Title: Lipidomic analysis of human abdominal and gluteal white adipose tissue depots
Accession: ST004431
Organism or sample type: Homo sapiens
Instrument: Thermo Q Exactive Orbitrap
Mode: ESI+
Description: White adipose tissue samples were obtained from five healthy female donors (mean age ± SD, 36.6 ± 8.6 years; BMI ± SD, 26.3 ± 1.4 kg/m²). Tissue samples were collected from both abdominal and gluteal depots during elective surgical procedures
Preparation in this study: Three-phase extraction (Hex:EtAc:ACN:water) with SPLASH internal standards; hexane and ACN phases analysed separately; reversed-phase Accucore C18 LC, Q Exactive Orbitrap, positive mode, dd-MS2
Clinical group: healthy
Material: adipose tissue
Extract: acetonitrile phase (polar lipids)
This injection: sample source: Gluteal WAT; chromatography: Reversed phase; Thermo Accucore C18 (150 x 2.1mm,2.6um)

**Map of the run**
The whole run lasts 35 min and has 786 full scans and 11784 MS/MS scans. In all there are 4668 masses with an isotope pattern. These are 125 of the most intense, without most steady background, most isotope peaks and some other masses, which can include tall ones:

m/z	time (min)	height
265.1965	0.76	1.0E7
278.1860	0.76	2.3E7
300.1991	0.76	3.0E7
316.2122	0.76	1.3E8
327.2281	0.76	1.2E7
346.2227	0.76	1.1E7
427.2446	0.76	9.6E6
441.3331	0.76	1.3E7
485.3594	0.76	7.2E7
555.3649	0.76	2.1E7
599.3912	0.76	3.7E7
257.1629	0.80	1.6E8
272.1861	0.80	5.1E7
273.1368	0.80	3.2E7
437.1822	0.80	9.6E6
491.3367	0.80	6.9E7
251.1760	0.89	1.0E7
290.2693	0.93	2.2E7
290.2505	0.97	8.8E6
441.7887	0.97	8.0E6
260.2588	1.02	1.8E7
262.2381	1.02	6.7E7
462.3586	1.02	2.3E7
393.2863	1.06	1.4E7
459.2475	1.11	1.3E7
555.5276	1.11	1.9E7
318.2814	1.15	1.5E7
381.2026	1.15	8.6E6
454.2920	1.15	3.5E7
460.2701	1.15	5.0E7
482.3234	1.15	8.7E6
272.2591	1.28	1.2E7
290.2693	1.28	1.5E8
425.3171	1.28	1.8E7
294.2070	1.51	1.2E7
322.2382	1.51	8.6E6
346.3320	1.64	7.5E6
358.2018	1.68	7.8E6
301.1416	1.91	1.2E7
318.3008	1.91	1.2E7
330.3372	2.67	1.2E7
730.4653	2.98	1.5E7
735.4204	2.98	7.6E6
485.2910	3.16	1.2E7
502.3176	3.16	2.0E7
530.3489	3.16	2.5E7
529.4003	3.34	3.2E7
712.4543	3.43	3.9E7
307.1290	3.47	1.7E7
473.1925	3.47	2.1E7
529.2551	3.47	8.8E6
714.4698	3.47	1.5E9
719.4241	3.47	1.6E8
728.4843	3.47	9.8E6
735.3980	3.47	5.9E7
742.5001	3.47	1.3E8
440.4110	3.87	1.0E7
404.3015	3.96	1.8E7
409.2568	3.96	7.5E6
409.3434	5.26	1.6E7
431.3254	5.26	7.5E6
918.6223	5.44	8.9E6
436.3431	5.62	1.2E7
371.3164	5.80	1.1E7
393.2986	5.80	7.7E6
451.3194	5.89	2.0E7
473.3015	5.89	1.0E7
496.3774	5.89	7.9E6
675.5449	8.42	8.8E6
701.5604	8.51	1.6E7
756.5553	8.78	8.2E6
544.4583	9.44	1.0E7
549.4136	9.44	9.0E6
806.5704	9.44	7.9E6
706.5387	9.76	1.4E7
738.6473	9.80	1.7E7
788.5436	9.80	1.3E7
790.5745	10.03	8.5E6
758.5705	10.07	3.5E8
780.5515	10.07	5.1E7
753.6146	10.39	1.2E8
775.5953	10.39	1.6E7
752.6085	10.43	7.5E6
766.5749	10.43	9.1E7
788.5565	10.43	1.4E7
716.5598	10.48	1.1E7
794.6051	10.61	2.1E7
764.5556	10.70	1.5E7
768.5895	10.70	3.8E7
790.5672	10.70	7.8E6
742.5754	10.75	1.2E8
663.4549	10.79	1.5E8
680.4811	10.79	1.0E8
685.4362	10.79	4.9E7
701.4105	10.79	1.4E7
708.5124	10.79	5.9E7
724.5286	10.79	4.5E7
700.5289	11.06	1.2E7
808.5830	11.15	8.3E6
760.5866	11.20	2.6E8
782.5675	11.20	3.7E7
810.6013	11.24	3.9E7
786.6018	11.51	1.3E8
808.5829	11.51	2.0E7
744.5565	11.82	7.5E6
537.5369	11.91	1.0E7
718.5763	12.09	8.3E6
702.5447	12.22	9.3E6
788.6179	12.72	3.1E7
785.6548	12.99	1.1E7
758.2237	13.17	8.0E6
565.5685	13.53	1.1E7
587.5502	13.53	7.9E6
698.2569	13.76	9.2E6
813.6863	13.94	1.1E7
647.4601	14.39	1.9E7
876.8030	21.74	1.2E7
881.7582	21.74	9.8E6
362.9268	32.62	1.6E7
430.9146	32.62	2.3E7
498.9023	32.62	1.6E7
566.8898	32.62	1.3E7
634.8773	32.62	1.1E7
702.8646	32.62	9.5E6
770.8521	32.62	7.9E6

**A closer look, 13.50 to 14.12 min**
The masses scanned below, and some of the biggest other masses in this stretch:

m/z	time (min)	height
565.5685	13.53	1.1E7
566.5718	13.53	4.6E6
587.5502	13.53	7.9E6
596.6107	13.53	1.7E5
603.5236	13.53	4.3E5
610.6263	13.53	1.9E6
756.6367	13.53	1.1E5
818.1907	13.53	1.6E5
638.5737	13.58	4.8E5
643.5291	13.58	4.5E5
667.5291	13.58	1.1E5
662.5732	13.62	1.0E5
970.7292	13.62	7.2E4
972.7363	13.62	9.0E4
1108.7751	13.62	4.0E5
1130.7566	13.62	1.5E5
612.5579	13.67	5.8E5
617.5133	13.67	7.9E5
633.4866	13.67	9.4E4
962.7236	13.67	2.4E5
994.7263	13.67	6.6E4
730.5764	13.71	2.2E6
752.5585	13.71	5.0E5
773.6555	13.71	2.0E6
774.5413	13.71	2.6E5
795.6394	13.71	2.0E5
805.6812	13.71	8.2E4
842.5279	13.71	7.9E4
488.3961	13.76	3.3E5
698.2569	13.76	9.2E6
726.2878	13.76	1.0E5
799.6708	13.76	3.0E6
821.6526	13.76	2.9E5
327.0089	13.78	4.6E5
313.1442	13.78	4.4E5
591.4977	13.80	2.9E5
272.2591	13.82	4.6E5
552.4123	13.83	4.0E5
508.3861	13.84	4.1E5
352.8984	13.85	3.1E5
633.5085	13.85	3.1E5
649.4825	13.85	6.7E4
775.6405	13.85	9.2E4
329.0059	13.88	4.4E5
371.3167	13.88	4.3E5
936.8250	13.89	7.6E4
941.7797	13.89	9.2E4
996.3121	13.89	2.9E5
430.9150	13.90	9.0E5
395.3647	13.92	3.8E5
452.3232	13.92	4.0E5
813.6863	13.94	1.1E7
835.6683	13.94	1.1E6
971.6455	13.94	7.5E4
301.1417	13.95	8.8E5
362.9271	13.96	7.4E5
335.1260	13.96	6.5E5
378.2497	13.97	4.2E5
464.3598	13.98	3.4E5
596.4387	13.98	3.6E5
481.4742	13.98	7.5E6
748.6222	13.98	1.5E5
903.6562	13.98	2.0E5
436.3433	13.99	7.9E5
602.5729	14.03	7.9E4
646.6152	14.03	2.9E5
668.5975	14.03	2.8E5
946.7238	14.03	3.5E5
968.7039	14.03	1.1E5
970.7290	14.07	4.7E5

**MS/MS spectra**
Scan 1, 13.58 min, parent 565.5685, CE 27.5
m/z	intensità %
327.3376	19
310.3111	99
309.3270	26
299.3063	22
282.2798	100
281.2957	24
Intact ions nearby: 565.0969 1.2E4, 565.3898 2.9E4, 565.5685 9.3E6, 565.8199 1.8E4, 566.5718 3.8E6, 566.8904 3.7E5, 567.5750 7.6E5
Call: Assigned product ions: 310.3111 C20H40NO+, 282.2798 C18H36NO+. Likely N-[2-(hexadecanoylamino)ethyl]octadecanamide, CCCCCCCCCCCCCCCCCC(=O)NCCNC(=O)CCCCCCCCCCCCCCC or a close isomer (C36H72N2O2, [M+H]+). Estimated probability 0.73. Class: Fatty Acyls.

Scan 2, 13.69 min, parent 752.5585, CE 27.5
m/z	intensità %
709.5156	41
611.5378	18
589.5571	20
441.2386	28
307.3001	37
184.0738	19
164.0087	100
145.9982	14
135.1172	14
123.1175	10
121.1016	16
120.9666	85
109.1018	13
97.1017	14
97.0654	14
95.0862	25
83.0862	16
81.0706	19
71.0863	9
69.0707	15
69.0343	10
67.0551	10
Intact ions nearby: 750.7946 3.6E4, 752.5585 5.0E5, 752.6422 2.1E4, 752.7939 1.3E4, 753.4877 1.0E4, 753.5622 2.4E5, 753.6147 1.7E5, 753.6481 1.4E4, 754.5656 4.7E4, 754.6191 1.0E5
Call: Best ion formula, uncertain: C41H80NNaO7P+. Estimated probability 0.78. Class: Glycerophospholipids. This scan alone may not settle the call.

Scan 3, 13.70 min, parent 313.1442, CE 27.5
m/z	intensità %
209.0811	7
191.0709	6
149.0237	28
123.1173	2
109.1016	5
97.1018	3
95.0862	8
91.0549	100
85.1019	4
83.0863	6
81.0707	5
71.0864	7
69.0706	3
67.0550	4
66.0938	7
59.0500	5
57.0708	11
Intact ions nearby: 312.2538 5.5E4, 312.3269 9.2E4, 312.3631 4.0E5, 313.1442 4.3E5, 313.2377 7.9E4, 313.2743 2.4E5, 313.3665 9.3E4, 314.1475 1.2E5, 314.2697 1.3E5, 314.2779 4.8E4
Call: Assigned ions: 209.0811 C11H13O4+, 149.0237 C8H5O3+, 95.0862 C7H11+, 91.0549 C7H7+, 71.0864 C5H11+, 57.0708 C4H9+. Likely Benzyl butyl phthalate, CCCCOC(=O)c1ccccc1C(=O)OCc1ccccc1 or a close isomer (C19H20O4, [M+H]+). Estimated probability 0.89. Class: Benzene and substituted derivatives. The spectrum may be mixed.

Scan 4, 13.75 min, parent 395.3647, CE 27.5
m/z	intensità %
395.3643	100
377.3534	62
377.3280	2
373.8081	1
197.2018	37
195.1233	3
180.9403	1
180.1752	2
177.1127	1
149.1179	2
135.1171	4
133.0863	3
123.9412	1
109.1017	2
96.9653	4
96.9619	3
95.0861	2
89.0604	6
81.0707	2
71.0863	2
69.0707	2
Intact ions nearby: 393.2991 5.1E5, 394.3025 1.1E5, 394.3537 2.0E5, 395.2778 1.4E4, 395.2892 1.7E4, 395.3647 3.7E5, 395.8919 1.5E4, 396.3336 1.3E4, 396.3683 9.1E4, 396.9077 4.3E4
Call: Peaks explained: 377.3534 C24H45N2O+, 197.2018 C12H25N2+, 135.1171 C10H15+. Best ion formula, uncertain: C24H47N2O2+. Estimated probability 0.78.
Chance of each structure for C24H46N2O2 [M+H]+: 1,14-diazacyclohexacosane-2,15-dione, O=C1CCCCCCCCCCCNC(=O)CCCCCCCCCCCN1: 0.35 | not listed: 0.65

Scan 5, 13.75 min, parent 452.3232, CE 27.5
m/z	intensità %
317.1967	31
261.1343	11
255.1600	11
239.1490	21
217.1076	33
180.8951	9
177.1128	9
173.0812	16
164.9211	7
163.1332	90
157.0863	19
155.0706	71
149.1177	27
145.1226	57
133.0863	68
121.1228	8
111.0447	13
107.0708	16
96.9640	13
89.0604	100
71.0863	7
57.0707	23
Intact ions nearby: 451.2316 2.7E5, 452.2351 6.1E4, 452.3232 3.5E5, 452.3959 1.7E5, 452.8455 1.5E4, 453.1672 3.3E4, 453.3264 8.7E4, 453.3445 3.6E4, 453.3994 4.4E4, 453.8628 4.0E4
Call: Fragment formulas: 217.1076 C10H17O5+, 163.1332 C8H19O3+, 155.0706 C8H11O3+, 145.1226 C8H17O2+, 133.0863 C6H13O3+, 89.0604 C4H9O2+. Likely Bis[2-(2-butoxyethoxy)ethyl] hexandioate, CCCCOCCOCCOC(=O)CCCCC(=O)OCCOCCOCCCC (C22H42O8, [M+NH4]+). Estimated probability 0.72.
Chance of each structure for C22H42O8 [M+NH4]+: Bis[2-(2-butoxyethoxy)ethyl] hexandioate, CCCCOCCOCCOC(=O)CCCCC(=O)OCCOCCOCCCC: 0.72 | not listed: 0.28

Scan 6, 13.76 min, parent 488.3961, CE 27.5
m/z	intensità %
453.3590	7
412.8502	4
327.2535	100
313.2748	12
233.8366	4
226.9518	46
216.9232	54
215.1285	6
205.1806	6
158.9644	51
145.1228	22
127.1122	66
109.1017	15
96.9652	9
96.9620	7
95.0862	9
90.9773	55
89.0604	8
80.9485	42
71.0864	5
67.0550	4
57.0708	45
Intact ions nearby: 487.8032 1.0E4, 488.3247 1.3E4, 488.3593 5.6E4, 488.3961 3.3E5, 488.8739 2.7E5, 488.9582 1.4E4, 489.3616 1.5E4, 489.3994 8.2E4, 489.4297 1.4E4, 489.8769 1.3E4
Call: Peaks explained: 327.2535 C19H35O4+, 127.1122 C8H15O+, 57.0708 C4H9+. Best ion formula, uncertain: C27H54NO6+. The spectrum may be mixed.

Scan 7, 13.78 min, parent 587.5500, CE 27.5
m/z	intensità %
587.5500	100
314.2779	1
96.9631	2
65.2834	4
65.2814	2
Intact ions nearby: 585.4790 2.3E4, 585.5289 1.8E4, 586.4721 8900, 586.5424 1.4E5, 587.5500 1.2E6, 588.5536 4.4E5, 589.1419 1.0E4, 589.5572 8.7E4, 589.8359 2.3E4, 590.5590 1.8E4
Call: Elutes with scan 1, and together they fit one molecule, C36H72N2O2, as [M+H]+ there and [M+Na]+ here. That would make the ion C36H72N2NaO2+.

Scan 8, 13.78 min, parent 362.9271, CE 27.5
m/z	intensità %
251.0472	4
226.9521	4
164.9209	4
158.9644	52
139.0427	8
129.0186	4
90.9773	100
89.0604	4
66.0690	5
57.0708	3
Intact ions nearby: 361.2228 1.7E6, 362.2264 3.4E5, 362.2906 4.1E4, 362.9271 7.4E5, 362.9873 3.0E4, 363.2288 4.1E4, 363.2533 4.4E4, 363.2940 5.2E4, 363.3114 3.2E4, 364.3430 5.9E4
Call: Reads as salt cluster ion. Estimated probability 0.94.

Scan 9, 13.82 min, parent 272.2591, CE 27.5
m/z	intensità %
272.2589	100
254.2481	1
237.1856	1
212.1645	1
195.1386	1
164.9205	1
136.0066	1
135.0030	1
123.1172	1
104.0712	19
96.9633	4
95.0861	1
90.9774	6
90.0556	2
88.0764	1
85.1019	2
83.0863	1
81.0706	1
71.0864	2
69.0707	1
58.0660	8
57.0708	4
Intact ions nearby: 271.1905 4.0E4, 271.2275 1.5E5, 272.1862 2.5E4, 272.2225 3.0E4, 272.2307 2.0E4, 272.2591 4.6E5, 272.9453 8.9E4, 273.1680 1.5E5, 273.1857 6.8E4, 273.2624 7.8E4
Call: Assigned product ions: 104.0712 C4H10NO2+, 90.0556 C3H8NO2+, 85.1019 C6H13+, 71.0864 C5H11+, 58.0660 C3H8N+, 57.0708 C4H9+. Likely 2-(Dodecyldimethylammonio)acetate, CCCCCCCCCCCC[N+](C)(C)CC(=O)[O-] or a close isomer (C16H33NO2, [M+H]+). Estimated probability 0.72.

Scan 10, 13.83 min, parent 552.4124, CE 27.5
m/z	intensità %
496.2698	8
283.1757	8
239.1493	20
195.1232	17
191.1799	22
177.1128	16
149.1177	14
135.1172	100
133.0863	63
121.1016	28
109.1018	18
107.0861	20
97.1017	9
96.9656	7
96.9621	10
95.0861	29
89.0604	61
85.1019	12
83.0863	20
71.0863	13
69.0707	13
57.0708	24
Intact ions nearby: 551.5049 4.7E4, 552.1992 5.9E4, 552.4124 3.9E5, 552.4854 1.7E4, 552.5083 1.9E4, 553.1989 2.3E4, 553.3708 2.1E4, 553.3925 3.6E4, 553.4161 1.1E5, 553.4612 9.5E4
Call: Fragment formulas: 135.1172 C10H15+, 133.0863 C6H13O3+. Best ion formula, uncertain: C28H58NO9+. Estimated probability 0.64.

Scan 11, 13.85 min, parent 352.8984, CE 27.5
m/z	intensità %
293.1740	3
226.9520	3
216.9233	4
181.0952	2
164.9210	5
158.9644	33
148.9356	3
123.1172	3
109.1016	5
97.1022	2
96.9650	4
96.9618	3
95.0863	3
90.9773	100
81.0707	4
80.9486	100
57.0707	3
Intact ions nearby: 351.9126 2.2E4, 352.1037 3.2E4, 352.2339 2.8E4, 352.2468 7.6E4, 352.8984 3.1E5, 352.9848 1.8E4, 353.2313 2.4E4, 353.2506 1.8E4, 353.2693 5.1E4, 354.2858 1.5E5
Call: Reads as inorganic or metal-containing ion. Estimated probability 0.80.

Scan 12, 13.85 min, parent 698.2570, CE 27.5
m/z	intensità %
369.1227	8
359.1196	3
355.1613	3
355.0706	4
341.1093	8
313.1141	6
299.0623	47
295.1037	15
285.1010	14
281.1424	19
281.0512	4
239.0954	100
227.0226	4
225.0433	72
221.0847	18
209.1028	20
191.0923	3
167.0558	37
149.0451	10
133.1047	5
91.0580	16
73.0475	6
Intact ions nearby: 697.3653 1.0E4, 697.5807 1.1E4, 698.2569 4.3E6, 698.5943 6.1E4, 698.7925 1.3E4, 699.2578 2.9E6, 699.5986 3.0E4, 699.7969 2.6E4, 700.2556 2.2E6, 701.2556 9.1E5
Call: Reads as siloxane background ion. Estimated probability 0.95.

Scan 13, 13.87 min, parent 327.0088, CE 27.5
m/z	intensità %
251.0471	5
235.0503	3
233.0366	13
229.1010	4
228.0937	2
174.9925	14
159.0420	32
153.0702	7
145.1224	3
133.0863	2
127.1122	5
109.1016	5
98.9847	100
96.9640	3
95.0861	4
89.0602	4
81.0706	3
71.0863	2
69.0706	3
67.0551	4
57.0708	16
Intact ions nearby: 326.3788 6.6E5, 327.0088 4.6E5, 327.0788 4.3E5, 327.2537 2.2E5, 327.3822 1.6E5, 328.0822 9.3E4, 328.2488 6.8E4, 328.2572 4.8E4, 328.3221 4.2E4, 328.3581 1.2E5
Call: Assigned ions: 127.1122 C8H15O+, 109.1016 C8H13+, 95.0861 C7H11+, 67.0551 C5H7+, 57.0708 C4H9+. Best ion formula, uncertain: C9H19Cl3O4P+. The spectrum may be mixed.

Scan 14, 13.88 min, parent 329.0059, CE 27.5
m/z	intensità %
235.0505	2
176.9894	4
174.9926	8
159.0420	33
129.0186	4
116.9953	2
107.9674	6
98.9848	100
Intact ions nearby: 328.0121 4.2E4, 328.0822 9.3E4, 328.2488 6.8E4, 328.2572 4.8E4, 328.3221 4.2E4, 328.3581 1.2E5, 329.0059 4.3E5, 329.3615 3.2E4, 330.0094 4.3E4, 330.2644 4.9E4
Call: Best ion formula, uncertain: C9H19Cl3O4P+. What was isolated is the M+2 isotope of that ion.

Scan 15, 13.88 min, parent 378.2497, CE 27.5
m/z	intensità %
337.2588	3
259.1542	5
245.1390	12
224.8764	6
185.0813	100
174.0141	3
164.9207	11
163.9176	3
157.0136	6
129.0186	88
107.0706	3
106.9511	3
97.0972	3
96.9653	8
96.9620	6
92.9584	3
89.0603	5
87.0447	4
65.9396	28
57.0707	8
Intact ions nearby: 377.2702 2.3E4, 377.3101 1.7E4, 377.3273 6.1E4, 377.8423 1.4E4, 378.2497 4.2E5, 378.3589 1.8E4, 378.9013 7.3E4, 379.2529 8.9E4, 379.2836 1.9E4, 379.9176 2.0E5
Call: Assigned ions: 245.1390 C12H21O5+, 185.0813 C9H13O4+, 129.0186 C5H5O4+, 57.0707 C4H9+. Likely Tributyl citrate, CCCCOC(=O)CC(O)(CC(=O)OCCCC)C(=O)OCCCC (C18H32O7, [M+NH4]+). Estimated probability 0.71.
Chance of each structure for C18H32O7 [M+NH4]+: Tributyl citrate, CCCCOC(=O)CC(O)(CC(=O)OCCCC)C(=O)OCCCC: 0.71 | tris(2-methylpropyl) 2-hydroxypropane-1,2,3-tricarboxylate, CC(C)COC(=O)CC(O)(CC(=O)OCC(C)C)C(=O)OCC(C)C: 0.05 | dibutyl 2-(1-butylperoxyethenyl)-2-hydroxybutanedioate, C=C(OOCCCC)C(O)(CC(=O)OCCCC)C(=O)OCCCC: 0.03 | not listed: 0.21

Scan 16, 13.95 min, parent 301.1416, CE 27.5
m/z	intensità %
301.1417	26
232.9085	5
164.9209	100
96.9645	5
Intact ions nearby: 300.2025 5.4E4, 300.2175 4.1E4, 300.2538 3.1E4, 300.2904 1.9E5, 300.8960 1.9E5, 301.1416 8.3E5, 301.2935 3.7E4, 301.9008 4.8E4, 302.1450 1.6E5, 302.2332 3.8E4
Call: Composition C16H22NaO4+; not identified further. Another ion of the same compound would help confirm this. Some main peaks are unassigned, so the spectrum may be mixed.

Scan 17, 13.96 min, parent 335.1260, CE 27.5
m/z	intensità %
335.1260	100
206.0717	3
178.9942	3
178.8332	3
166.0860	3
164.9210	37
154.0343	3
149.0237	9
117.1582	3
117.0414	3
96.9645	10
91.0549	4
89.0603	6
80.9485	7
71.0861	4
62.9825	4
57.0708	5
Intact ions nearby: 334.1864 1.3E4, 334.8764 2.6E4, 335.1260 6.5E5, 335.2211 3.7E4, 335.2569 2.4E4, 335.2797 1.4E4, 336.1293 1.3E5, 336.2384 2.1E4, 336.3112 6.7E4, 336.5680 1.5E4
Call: Composition C19H20NaO4+; not identified further. Another ion of the same compound would help confirm this.

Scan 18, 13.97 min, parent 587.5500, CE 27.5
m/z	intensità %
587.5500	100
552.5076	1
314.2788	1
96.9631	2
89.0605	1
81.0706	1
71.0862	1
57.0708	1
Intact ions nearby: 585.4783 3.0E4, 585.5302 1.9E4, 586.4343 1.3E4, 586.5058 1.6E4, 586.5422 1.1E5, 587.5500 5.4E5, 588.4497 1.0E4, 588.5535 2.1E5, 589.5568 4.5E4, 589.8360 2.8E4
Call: This mass peaks at the same time as that of scan 1, and together they fit one molecule, C36H72N2O2, as [M+H]+ there and [M+Na]+ here. That would make the ion C36H72N2NaO2+.

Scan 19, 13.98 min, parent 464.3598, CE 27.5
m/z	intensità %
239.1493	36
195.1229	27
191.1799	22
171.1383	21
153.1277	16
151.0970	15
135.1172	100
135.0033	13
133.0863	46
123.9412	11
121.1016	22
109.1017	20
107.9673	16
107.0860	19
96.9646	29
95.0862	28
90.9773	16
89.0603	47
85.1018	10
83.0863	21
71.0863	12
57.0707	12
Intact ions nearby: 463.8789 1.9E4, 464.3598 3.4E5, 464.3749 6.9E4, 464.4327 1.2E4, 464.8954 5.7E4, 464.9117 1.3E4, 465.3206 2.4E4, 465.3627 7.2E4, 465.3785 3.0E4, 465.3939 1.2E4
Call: Best ion formula, uncertain: C24H50NO7+. The call may need more than this one scan. Estimated probability 0.81.
Chance of each structure for C24H46O7 [M+NH4]+: Tetraethylene glycol di(2-ethylhexanoate), CCCCC(CC)C(=O)OCCOCCOCCOCCOC(=O)C(CC)CCCC: 0.48 | 2-[2-[2-(2-octanoyloxyethoxy)ethoxy]ethoxy]ethyl octanoate, CCCCCCCC(=O)OCCOCCOCCOCCOC(=O)CCCCCCC: 0.03 | not listed: 0.49

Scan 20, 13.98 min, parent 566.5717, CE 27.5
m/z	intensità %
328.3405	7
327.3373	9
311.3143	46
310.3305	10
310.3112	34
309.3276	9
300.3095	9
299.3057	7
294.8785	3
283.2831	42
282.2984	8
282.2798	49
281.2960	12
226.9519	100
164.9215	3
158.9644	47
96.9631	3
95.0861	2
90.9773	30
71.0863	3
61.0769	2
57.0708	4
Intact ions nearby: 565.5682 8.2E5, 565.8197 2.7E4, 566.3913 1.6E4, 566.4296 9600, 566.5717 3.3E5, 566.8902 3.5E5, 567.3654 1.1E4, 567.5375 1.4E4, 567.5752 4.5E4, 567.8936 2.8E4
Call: Composition C36H73N2O2+; not identified further. What was isolated is the M+1 isotope of that ion. The spectrum may be mixed.

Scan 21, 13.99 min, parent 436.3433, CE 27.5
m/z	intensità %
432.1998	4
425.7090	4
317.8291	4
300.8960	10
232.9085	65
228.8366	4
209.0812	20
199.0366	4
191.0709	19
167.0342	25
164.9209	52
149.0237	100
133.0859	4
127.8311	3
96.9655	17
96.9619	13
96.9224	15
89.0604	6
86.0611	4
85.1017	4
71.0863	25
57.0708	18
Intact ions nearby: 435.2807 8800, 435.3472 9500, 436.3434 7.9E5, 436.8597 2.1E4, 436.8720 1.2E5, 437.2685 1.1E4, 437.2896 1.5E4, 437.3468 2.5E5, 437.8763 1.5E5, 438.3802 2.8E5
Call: Assigned product ions: 167.0342 C8H7O4+, 149.0237 C8H5O3+, 71.0863 C5H11+. [M+NH4]+ of C26H42O4; a weak lead is Diisononyl phthalate, CC(C)CCCCCCOC(=O)c1ccccc1C(=O)OCCCCCCC(C)C or something close to it. Estimated probability 0.67.
Chance of each structure for C26H42O4 [M+NH4]+: Diisononyl phthalate, CC(C)CCCCCCOC(=O)c1ccccc1C(=O)OCCCCCCC(C)C: 0.26 | 3-O-pentadecyl 1-O-propyl benzene-1,3-dicarboxylate, CCCCCCCCCCCCCCCOC(=O)c1cccc(C(=O)OCCC)c1: 0.03 | Dinonyl phthalate, CCCCCCCCCOC(=O)c1ccccc1C(=O)OCCCCCCCCC: 0.03 | Octyl decyl phthalate, CCCCCCCCCCOC(=O)c1ccccc1C(=O)OCCCCCCCC: 0.03 | not listed: 0.65

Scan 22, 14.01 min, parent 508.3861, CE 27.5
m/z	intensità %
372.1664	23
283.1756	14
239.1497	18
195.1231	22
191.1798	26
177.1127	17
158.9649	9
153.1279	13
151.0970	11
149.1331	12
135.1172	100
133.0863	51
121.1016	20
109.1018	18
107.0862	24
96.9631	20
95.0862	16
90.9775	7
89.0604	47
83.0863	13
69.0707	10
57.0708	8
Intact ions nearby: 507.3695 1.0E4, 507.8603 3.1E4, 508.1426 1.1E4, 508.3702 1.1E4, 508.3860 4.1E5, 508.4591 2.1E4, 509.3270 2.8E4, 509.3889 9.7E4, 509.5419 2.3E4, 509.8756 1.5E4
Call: Assigned ions: 135.1172 C10H15+, 133.0863 C6H13O3+. C26H54NO8+; most likely C26H50O8 as [M+NH4]+. No structure assigned. Estimated probability 0.77.

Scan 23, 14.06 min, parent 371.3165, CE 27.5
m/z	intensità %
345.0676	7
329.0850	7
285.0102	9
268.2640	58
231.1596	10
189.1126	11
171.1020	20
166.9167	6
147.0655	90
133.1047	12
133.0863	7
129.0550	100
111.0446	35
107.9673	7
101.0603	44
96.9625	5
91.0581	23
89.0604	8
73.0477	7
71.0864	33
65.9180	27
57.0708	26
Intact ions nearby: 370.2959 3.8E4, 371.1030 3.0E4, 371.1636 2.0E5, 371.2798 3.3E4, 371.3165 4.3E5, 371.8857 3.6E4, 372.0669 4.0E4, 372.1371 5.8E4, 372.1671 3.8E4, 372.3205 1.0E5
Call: Assigned product ions: 147.0655 C6H11O4+, 129.0550 C6H9O3+, 101.0603 C5H9O2+. [M+H]+ of C22H42O4; best candidate, uncertain: Di(2-ethylhexyl) adipate, CCCCC(CC)COC(=O)CCCCC(=O)OCC(CC)CCCC. Estimated probability 0.67. Class: Fatty Acyls.
Chance of each structure for C22H42O4 [M+H]+: Di(2-ethylhexyl) adipate, CCCCC(CC)COC(=O)CCCCC(=O)OCC(CC)CCCC: 0.67 | Dioctyl adipate, CCCCCCCCOC(=O)CCCCC(=O)OCCCCCCCC: 0.08 | not listed: 0.25

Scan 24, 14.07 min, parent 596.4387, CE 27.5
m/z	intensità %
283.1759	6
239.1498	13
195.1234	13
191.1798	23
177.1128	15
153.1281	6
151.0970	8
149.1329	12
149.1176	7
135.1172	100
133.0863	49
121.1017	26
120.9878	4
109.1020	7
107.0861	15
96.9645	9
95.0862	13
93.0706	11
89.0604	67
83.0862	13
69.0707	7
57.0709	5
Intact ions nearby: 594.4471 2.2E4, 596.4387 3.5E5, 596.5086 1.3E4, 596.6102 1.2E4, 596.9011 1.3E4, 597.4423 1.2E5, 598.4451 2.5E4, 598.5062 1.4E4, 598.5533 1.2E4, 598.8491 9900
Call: Best ion formula, uncertain: C30H62NO10+. Estimated probability 0.52.

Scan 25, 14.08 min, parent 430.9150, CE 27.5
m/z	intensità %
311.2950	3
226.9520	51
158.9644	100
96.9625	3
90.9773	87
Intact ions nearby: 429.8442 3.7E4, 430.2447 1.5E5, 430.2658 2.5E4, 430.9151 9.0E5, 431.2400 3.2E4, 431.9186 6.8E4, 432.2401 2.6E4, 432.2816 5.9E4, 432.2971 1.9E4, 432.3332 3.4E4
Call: Reads as salt cluster ion. Estimated probability 0.84.

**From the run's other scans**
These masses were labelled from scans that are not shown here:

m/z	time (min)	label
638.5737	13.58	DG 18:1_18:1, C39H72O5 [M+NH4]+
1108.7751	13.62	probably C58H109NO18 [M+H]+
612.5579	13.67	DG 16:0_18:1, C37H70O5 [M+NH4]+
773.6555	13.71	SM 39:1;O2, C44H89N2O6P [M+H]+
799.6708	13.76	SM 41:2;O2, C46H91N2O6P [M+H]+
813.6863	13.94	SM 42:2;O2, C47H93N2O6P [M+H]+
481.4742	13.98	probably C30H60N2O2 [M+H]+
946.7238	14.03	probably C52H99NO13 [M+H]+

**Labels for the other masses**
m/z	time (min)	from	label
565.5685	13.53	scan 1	likely N-[2-(hexadecanoylamino)ethyl]octadecanamide or an isomer, C36H72N2O2 [M+H]+, usually a lab contaminant
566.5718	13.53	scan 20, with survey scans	probably an isotope peak of 565.5685
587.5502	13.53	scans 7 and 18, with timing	probably [M+Na]+ of the molecule that gives 565.5685 (likely N-[2-(hexadecanoylamino)ethyl]octadecanamide or an isomer), usually a lab contaminant
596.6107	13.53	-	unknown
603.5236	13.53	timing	probably [M+K]+ of the molecule that gives 565.5685 (likely N-[2-(hexadecanoylamino)ethyl]octadecanamide or an isomer), usually a lab contaminant
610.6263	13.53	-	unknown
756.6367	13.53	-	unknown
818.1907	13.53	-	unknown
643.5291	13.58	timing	probably [M+Na]+ of the molecule that gives 638.5737 (DG 18:1_18:1)
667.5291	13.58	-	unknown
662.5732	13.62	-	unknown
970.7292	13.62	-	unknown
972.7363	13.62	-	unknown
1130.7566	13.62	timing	probably [M+Na]+ of the molecule that gives 1108.7751 (C58H109NO18)
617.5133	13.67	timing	probably [M+Na]+ of the molecule that gives 612.5579 (DG 16:0_18:1)
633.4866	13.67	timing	probably [M+K]+ of the molecule that gives 612.5579 (DG 16:0_18:1)
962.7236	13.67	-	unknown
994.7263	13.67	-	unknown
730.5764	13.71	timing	probably [M+H]+ of the molecule that gives 752.5585 (tentatively C41H80NO7P)
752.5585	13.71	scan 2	tentatively C41H80NNaO7P+, which with 730.5764 and 774.5413 fits [M+Na]+ of C41H80NO7P
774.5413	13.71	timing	probably [M+2Na-H]+ of the molecule that gives 752.5585 (tentatively C41H80NO7P)
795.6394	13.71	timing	probably [M+Na]+ of the molecule that gives 773.6555 (SM 39:1;O2)
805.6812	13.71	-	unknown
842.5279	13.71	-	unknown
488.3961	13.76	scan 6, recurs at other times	tentatively C27H54NO6+ (the spectrum may be mixed) (perhaps background, or a peak's tail)
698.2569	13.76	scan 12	probably a siloxane background ion
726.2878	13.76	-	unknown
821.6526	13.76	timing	probably [M+Na]+ of the molecule that gives 799.6708 (SM 41:2;O2)
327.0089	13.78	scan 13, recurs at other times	tentatively C9H19Cl3O4P+ (the spectrum may be mixed) (perhaps background, or a peak's tail)
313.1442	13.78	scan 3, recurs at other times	likely Benzyl butyl phthalate or an isomer, C19H20O4 [M+H]+ (the spectrum may be mixed), usually a lab contaminant (perhaps background, or a peak's tail)
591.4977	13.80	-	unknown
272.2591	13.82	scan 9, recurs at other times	likely 2-(Dodecyldimethylammonio)acetate or an isomer, C16H33NO2 [M+H]+, usually a lab contaminant (perhaps background, or a peak's tail)
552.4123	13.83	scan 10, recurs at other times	tentatively C28H58NO9+ (perhaps background, or a peak's tail)
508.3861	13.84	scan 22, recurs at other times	probably C26H50O8 [M+NH4]+ (perhaps background, or a peak's tail)
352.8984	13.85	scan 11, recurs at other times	probably an inorganic or metal-containing ion (perhaps background, or a peak's tail)
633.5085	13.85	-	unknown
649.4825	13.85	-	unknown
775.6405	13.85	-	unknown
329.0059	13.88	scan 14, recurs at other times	perhaps an isotope peak of C9H19Cl3O4P+ (perhaps background, or a peak's tail)
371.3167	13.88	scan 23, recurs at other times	tentatively Di(2-ethylhexyl) adipate, C22H42O4 [M+H]+, usually a lab contaminant (perhaps background, or a peak's tail)
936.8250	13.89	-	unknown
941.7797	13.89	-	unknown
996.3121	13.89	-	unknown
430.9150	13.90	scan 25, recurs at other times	probably a salt cluster ion (perhaps background, or a peak's tail)
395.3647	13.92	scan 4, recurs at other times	tentatively C24H47N2O2+ (perhaps background, or a peak's tail)
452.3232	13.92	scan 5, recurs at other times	likely Bis[2-(2-butoxyethoxy)ethyl] hexandioate, C22H42O8 [M+NH4]+, usually a lab contaminant (perhaps background, or a peak's tail)
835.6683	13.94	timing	probably [M+Na]+ of the molecule that gives 813.6863 (SM 42:2;O2)
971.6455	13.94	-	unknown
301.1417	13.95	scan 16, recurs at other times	probably C16H22NaO4+ (the spectrum may be mixed) (perhaps background, or a peak's tail)
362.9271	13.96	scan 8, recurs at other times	probably a salt cluster ion (perhaps background, or a peak's tail)
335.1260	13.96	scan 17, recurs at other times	probably C19H20NaO4+ (perhaps background, or a peak's tail)
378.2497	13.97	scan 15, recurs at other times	likely Tributyl citrate, C18H32O7 [M+NH4]+, usually a lab contaminant (perhaps background, or a peak's tail)
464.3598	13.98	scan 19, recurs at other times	tentatively C24H50NO7+ (perhaps background, or a peak's tail)
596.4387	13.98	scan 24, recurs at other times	tentatively C30H62NO10+ (perhaps background, or a peak's tail)
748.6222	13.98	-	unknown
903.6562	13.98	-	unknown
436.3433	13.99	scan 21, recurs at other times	tentatively Diisononyl phthalate or an isomer, C26H42O4 [M+NH4]+, usually a lab contaminant (perhaps background, or a peak's tail)
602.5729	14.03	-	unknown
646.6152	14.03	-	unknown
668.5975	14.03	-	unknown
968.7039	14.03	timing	probably [M+Na]+ of the molecule that gives 946.7238 (C52H99NO13)
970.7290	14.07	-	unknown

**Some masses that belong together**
- At 13.53 min, 3 masses probably come from one molecule, likely N-[2-(hexadecanoylamino)ethyl]octadecanamide or an isomer (C36H72N2O2), usually a lab contaminant: 565.5685 [M+H]+, 587.5502 [M+Na]+ and 603.5236 [M+K]+.
- At 13.58 min, 2 masses probably come from one molecule, DG 18:1_18:1 (C39H72O5): 638.5737 [M+NH4]+ and 643.5291 [M+Na]+.
- At 13.62 min, 2 masses probably come from one molecule, C58H109NO18: 1108.7751 [M+H]+ and 1130.7566 [M+Na]+.
- At 13.67 min, 3 masses probably come from one molecule, DG 16:0_18:1 (C37H70O5): 612.5579 [M+NH4]+, 617.5133 [M+Na]+ and 633.4866 [M+K]+.
- At 13.71 min, 2 masses probably come from one molecule, SM 39:1;O2 (C44H89N2O6P): 773.6555 [M+H]+ and 795.6394 [M+Na]+.
- At 13.71 min, 3 masses probably come from one molecule, C41H80NO7P: 752.5585 [M+Na]+, 730.5764 [M+H]+ and 774.5413 [M+2Na-H]+.
- At 13.76 min, 2 masses probably come from one molecule, SM 41:2;O2 (C46H91N2O6P): 799.6708 [M+H]+ and 821.6526 [M+Na]+.
- At 13.94 min, 2 masses probably come from one molecule, SM 42:2;O2 (C47H93N2O6P): 813.6863 [M+H]+ and 835.6683 [M+Na]+.
- At 14.03 min, 2 masses probably come from one molecule, C52H99NO13: 946.7238 [M+H]+ and 968.7039 [M+Na]+.